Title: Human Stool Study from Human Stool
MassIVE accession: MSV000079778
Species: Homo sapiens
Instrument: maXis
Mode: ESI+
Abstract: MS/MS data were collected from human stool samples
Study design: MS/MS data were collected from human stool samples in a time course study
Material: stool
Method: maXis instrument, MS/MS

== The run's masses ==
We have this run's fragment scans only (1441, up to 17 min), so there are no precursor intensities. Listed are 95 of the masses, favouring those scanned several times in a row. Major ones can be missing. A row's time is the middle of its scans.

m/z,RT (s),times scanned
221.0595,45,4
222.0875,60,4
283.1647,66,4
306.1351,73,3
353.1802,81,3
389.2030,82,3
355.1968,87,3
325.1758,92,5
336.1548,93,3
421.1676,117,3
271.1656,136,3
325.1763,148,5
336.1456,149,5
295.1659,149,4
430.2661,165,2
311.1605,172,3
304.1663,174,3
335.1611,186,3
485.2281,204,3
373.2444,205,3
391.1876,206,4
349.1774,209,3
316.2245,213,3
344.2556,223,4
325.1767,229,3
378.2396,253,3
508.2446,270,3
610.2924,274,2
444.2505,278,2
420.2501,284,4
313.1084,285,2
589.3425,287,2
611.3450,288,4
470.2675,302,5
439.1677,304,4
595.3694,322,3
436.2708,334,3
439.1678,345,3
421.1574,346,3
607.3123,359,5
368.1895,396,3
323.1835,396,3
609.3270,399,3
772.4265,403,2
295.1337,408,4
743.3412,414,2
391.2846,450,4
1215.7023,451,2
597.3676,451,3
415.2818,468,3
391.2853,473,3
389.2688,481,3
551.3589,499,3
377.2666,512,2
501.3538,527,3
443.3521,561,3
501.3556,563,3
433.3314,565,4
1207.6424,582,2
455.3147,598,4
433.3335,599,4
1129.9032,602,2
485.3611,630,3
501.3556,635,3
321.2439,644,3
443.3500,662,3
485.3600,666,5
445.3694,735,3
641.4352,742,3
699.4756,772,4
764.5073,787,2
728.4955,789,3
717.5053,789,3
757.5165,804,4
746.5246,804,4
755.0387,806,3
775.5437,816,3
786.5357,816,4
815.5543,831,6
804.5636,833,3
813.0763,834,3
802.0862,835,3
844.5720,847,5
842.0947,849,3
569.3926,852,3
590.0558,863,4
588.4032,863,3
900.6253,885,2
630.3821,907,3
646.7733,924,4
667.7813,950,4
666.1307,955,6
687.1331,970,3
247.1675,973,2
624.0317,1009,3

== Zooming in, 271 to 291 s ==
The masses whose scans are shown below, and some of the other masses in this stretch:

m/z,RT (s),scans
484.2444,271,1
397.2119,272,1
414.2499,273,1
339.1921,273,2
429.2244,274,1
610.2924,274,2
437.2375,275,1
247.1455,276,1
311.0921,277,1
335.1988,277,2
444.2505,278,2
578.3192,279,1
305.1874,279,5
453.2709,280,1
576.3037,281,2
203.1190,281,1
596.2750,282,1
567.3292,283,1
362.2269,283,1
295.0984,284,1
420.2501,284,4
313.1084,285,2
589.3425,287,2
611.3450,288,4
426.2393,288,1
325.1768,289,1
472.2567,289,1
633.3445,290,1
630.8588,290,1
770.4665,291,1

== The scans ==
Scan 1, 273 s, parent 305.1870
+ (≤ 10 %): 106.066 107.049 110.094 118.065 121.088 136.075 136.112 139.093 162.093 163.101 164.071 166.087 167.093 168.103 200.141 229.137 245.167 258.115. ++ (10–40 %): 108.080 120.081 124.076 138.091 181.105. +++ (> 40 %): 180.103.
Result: Ion formula C17H25N2O3+; adduct and structure open. (p = 0.98).
Assigned peaks: 108.080 C7H10N+ | 120.081 C8H10N+ | 124.076 C7H10NO+ | 138.091 C8H12NO+ | 166.087 C9H12NO2+ | 180.103 C10H14NO2+

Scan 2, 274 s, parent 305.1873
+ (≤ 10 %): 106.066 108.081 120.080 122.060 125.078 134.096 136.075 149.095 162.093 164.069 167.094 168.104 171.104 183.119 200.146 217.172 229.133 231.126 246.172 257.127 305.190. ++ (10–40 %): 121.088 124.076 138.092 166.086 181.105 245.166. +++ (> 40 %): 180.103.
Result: Ion formula C17H25N2O3+; adduct and structure open. (p = 0.98).
Assigned peaks: 108.081 C7H10N+ | 120.080 C8H10N+ | 121.088 C8H11N+• | 124.076 C7H10NO+ | 138.092 C8H12NO+ | 149.095 C10H13O+ | 166.086 C9H12NO2+ | 180.103 C10H14NO2+ | 245.166 C15H21N2O+

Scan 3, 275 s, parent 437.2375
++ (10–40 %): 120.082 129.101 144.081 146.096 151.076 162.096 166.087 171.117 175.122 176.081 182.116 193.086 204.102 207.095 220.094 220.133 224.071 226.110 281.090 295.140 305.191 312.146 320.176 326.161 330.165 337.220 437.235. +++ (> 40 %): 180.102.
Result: Low-mass fragments fit 171.117 C13H15+, 144.081 C10H10N+.

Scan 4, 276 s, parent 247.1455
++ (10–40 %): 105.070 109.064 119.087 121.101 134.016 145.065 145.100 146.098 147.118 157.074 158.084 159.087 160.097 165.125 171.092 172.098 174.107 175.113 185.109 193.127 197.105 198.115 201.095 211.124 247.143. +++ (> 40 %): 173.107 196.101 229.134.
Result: Mass differences fit H2O to 229.134, 2 H2O to 211.124. Low-mass fragments fit 173.107 C11H13N2+, 147.118 C11H15+, 121.101 C9H13+, 105.070 C8H9+. Ranked ion formulas (unconfirmed): C14H19N2O2+, score 0.47.

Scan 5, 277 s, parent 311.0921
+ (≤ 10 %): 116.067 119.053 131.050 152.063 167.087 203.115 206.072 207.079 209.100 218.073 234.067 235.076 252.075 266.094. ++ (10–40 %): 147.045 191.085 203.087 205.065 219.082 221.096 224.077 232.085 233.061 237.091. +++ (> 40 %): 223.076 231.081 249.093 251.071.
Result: Ion formula C18H15O5+; adduct and structure open. (p = 0.91).
Assigned peaks: 131.050 C9H7O+ | 147.045 C9H7O2+ | 191.085 C15H11+ | 203.087 C16H11+ | 205.065 C15H9O+ | 207.079 C15H11O+ | 219.082 C16H11O+ | 221.096 C16H13O+ | 223.076 C15H11O2+ | 231.081 C17H11O+ | 233.061 C16H9O2+ | 235.076 C16H11O2+ | 237.091 C16H13O2+ | 251.071 C16H11O3+

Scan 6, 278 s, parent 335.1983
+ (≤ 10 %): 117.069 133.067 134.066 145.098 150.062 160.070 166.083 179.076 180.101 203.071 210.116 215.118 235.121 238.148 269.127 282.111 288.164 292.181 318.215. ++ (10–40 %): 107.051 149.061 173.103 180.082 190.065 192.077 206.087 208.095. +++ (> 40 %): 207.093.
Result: [M+H]+ of C19H22N6, probably CN1CCN(Cc2ccc(-c3ccccc3-c3nn[nH]n3)cc2)CC1. (p = 0.70). Class: Benzene and substituted derivatives. This scan alone may not settle the call.
Assigned peaks: 117.069 C9H9+ | 180.082 C13H10N+ | 190.065 C14H8N+ | 207.093 C14H11N2+
Ranked candidates for C19H22N6 [M+H]+: CN1CCN(Cc2ccc(-c3ccccc3-c3nn[nH]n3)cc2)CC1: 0.70 | CCCCC(N)=NCc1ccc(-c2ccccc2-c2nn[nH]n2)cc1: 0.03 | other: 0.27

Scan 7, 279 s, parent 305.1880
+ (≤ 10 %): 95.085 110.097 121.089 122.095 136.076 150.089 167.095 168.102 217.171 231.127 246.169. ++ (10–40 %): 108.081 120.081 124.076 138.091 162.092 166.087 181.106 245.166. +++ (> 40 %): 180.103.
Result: Ion formula C17H25N2O3+; adduct and structure open. (p = 0.98).
Assigned peaks: 95.085 C7H11+ | 108.081 C7H10N+ | 120.081 C8H10N+ | 124.076 C7H10NO+ | 138.091 C8H12NO+ | 162.092 C10H12NO+ | 166.087 C9H12NO2+ | 168.102 C9H14NO2+ | 180.103 C10H14NO2+ | 245.166 C15H21N2O+

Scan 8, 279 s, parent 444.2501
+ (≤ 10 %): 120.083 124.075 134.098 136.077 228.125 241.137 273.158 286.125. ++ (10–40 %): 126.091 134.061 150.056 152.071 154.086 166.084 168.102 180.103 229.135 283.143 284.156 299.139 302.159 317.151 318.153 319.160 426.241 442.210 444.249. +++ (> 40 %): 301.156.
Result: Best ion formula, uncertain: C24H34N3O5+. (p = 0.76).
Assigned peaks: 124.075 C7H10NO+ | 126.091 C7H12NO+ | 134.061 C8H8NO+ | 152.071 C8H10NO2+ | 154.086 C8H12NO2+ | 168.102 C9H14NO2+ | 180.103 C10H14NO2+ | 228.125 C11H18NO4+ | 229.135 C14H17N2O+ | 283.143 C17H19N2O2+ | 284.156 C22H20+• | 299.139 C17H19N2O3+ | 301.156 C17H21N2O3+ | 317.151 C17H21N2O4+ | 426.241 C24H32N3O4+ | 444.249 precursor

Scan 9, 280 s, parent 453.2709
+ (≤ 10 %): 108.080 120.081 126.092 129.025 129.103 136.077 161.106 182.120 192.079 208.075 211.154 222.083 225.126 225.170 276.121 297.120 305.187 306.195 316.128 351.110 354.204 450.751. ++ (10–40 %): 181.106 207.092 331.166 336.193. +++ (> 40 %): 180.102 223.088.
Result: Low-mass fragments fit 129.103 C6H13N2O+, 120.081 C8H10N+, 108.080 C7H10N+.

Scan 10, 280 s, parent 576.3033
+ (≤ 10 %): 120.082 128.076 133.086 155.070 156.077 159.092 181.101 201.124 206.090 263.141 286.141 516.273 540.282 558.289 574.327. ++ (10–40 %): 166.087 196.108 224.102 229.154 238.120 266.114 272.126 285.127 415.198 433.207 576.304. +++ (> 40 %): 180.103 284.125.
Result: Low-mass fragments fit 120.082 C8H10N+.

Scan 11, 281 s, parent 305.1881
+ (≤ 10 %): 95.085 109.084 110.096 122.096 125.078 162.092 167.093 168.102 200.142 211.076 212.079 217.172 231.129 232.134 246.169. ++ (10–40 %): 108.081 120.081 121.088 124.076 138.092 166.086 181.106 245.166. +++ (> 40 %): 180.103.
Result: Ion formula C17H25N2O3+; adduct and structure open. (p = 0.98).
Assigned peaks: 108.081 C7H10N+ | 120.081 C8H10N+ | 121.088 C8H11N+• | 124.076 C7H10NO+ | 138.092 C8H12NO+ | 162.092 C10H12NO+ | 166.086 C9H12NO2+ | 168.102 C9H14NO2+ | 180.103 C10H14NO2+ | 245.166 C15H21N2O+

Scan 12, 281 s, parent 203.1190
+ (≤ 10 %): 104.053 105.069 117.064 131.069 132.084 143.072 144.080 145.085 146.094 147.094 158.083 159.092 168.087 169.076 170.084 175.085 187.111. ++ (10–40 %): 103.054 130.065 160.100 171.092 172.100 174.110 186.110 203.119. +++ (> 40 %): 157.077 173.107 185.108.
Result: Ion C12H15N2O+, likely [M+H]+ of C12H14N2O; structure open. (p = 0.97). Class: Diazanaphthalenes.
Assigned peaks: 103.054 C8H7+ | 105.069 C8H9+ | 130.065 C9H8N+ | 157.077 C10H9N2+ | 159.092 C10H11N2+ | 160.100 C10H12N2+• | 171.092 C11H11N2+ | 172.100 C11H12N2+• | 173.107 C11H13N2+ | 185.108 C12H13N2+ | 203.119 precursor
Ranked candidates for C12H14N2O [M+H]+: Cc1cc2ncc(CCO)nc2cc1C (in silico): 0.14 | other: 0.86

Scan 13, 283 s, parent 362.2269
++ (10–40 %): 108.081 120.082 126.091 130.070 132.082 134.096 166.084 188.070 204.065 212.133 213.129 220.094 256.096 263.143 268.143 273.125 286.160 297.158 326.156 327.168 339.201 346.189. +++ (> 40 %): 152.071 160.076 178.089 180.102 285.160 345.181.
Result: Low-mass fragments fit 152.071 C8H10NO2+, 134.096 C9H12N+, 108.081 C7H10N+.

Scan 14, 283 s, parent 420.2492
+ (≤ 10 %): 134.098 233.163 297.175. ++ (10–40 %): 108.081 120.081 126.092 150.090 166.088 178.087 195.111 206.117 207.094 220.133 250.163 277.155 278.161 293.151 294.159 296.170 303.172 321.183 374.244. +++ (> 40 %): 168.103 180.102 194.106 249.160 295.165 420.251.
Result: Best ion formula, uncertain: C22H34N3O5+. (p = 0.75).
Assigned peaks: 108.081 C7H10N+ | 120.081 C8H10N+ | 126.092 C7H12NO+ | 150.090 C9H12NO+ | 168.103 C9H14NO2+ | 178.087 C10H12NO2+ | 180.102 C10H14NO2+ | 194.106 C10H14N2O2+• | 206.117 C12H16NO2+ | 220.133 C13H18NO2+ | 249.160 C14H21N2O2+ | 277.155 C15H21N2O3+ | 293.151 C15H21N2O4+ | 295.165 C15H23N2O4+ | 303.172 C17H23N2O3+ | 374.244 C21H32N3O3+ | 420.251 precursor

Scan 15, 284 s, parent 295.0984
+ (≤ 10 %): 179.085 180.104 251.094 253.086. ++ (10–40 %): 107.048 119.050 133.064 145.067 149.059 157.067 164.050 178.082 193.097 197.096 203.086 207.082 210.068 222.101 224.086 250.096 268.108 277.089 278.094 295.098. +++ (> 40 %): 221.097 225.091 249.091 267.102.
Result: Ion formula C18H15O4+; adduct and structure open. (p = 1.00).
Assigned peaks: 107.048 C7H7O+ | 119.050 C8H7O+ | 133.064 C9H9O+ | 149.059 C9H9O2+ | 179.085 C14H11+ | 197.096 C14H13O+ | 203.086 C16H11+ | 210.068 C14H10O2+• | 221.097 C16H13O+ | 225.091 C15H13O2+ | 249.091 C17H13O2+ | 253.086 C16H13O3+ | 267.102 C17H15O3+ | 278.094 C18H14O3+• | 295.098 precursor

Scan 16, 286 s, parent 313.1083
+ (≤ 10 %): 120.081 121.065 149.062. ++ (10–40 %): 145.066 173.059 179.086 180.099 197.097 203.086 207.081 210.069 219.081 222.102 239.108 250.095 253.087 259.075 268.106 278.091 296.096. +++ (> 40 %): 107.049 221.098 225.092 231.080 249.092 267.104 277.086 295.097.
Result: Ion C18H17O5+, likely [M+H]+ of C18H16O5; structure open. (p = 0.90).
Assigned peaks: 107.049 C7H7O+ | 121.065 C8H9O+ | 145.066 C10H9O+ | 173.059 C11H9O2+ | 179.086 C14H11+ | 197.097 C14H13O+ | 203.086 C16H11+ | 207.081 C15H11O+ | 219.081 C16H11O+ | 225.092 C15H13O2+ | 231.080 C17H11O+ | 239.108 C16H15O2+ | 249.092 C17H13O2+ | 253.087 C16H13O3+ | 259.075 C18H11O2+ | 277.086 C18H13O3+ | 295.097 C18H15O4+

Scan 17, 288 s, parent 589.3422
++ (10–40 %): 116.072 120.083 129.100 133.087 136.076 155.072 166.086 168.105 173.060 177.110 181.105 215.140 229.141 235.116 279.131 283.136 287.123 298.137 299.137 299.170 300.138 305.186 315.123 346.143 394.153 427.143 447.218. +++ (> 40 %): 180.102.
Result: Low-mass fragments fit 136.076 C8H10NO+, 133.087 C6H13O3+.

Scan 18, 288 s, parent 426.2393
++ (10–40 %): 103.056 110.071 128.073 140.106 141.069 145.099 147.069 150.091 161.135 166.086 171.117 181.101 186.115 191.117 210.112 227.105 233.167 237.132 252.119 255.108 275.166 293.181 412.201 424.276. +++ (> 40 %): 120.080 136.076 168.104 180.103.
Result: Low-mass fragments fit 171.117 C13H15+, 136.076 C8H10NO+, 120.080 C8H10N+.

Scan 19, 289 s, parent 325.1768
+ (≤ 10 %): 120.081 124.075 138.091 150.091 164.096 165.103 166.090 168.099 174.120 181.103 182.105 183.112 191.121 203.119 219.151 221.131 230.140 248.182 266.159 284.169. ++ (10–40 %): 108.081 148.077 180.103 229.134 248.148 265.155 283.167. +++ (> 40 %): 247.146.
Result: Best ion formula, uncertain: C16H25N2O5+. (p = 0.81).
Assigned peaks: 108.081 C7H10N+ | 120.081 C8H10N+ | 124.075 C7H10NO+ | 138.091 C8H12NO+ | 165.103 C9H13N2O+ | 203.119 C12H15N2O+ | 229.134 C14H17N2O+ | 247.146 C14H19N2O2+ | 265.155 C14H21N2O3+ | 283.167 C14H23N2O4+

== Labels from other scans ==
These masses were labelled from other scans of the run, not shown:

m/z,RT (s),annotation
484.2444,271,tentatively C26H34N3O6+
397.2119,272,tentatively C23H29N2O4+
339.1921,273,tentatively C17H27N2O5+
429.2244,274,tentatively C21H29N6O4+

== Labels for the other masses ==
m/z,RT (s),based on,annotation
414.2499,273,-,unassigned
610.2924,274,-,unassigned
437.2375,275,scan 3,unassigned
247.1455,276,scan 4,unassigned
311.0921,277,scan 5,C18H15O5+
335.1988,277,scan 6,"likely CN1CCN(Cc2ccc(-c3ccccc3-c3nn[nH]n3)cc2)CC1, C19H22N6 [M+H]+"
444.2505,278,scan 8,tentatively C24H34N3O5+
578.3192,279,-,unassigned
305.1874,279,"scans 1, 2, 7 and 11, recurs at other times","C17H25N2O3+ (perhaps background, or a peak's tail)"
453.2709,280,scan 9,unassigned
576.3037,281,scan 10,unassigned
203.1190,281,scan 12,probably C12H14N2O [M+H]+
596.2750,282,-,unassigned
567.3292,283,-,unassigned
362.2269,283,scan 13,unassigned
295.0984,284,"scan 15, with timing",probably [M+H-H2O]+ of the molecule that gives 313.1084 (C18H16O5)
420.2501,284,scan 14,tentatively C22H34N3O5+
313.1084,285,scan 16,probably C18H16O5 [M+H]+
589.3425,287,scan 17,unassigned
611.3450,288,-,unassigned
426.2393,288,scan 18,unassigned
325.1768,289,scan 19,tentatively C16H25N2O5+
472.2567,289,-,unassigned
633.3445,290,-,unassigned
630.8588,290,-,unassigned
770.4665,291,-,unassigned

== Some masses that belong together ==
- At 285 s, 2 masses probably come from one molecule, C18H16O5: 313.1084 [M+H]+ and 295.0984 [M+H-H2O]+.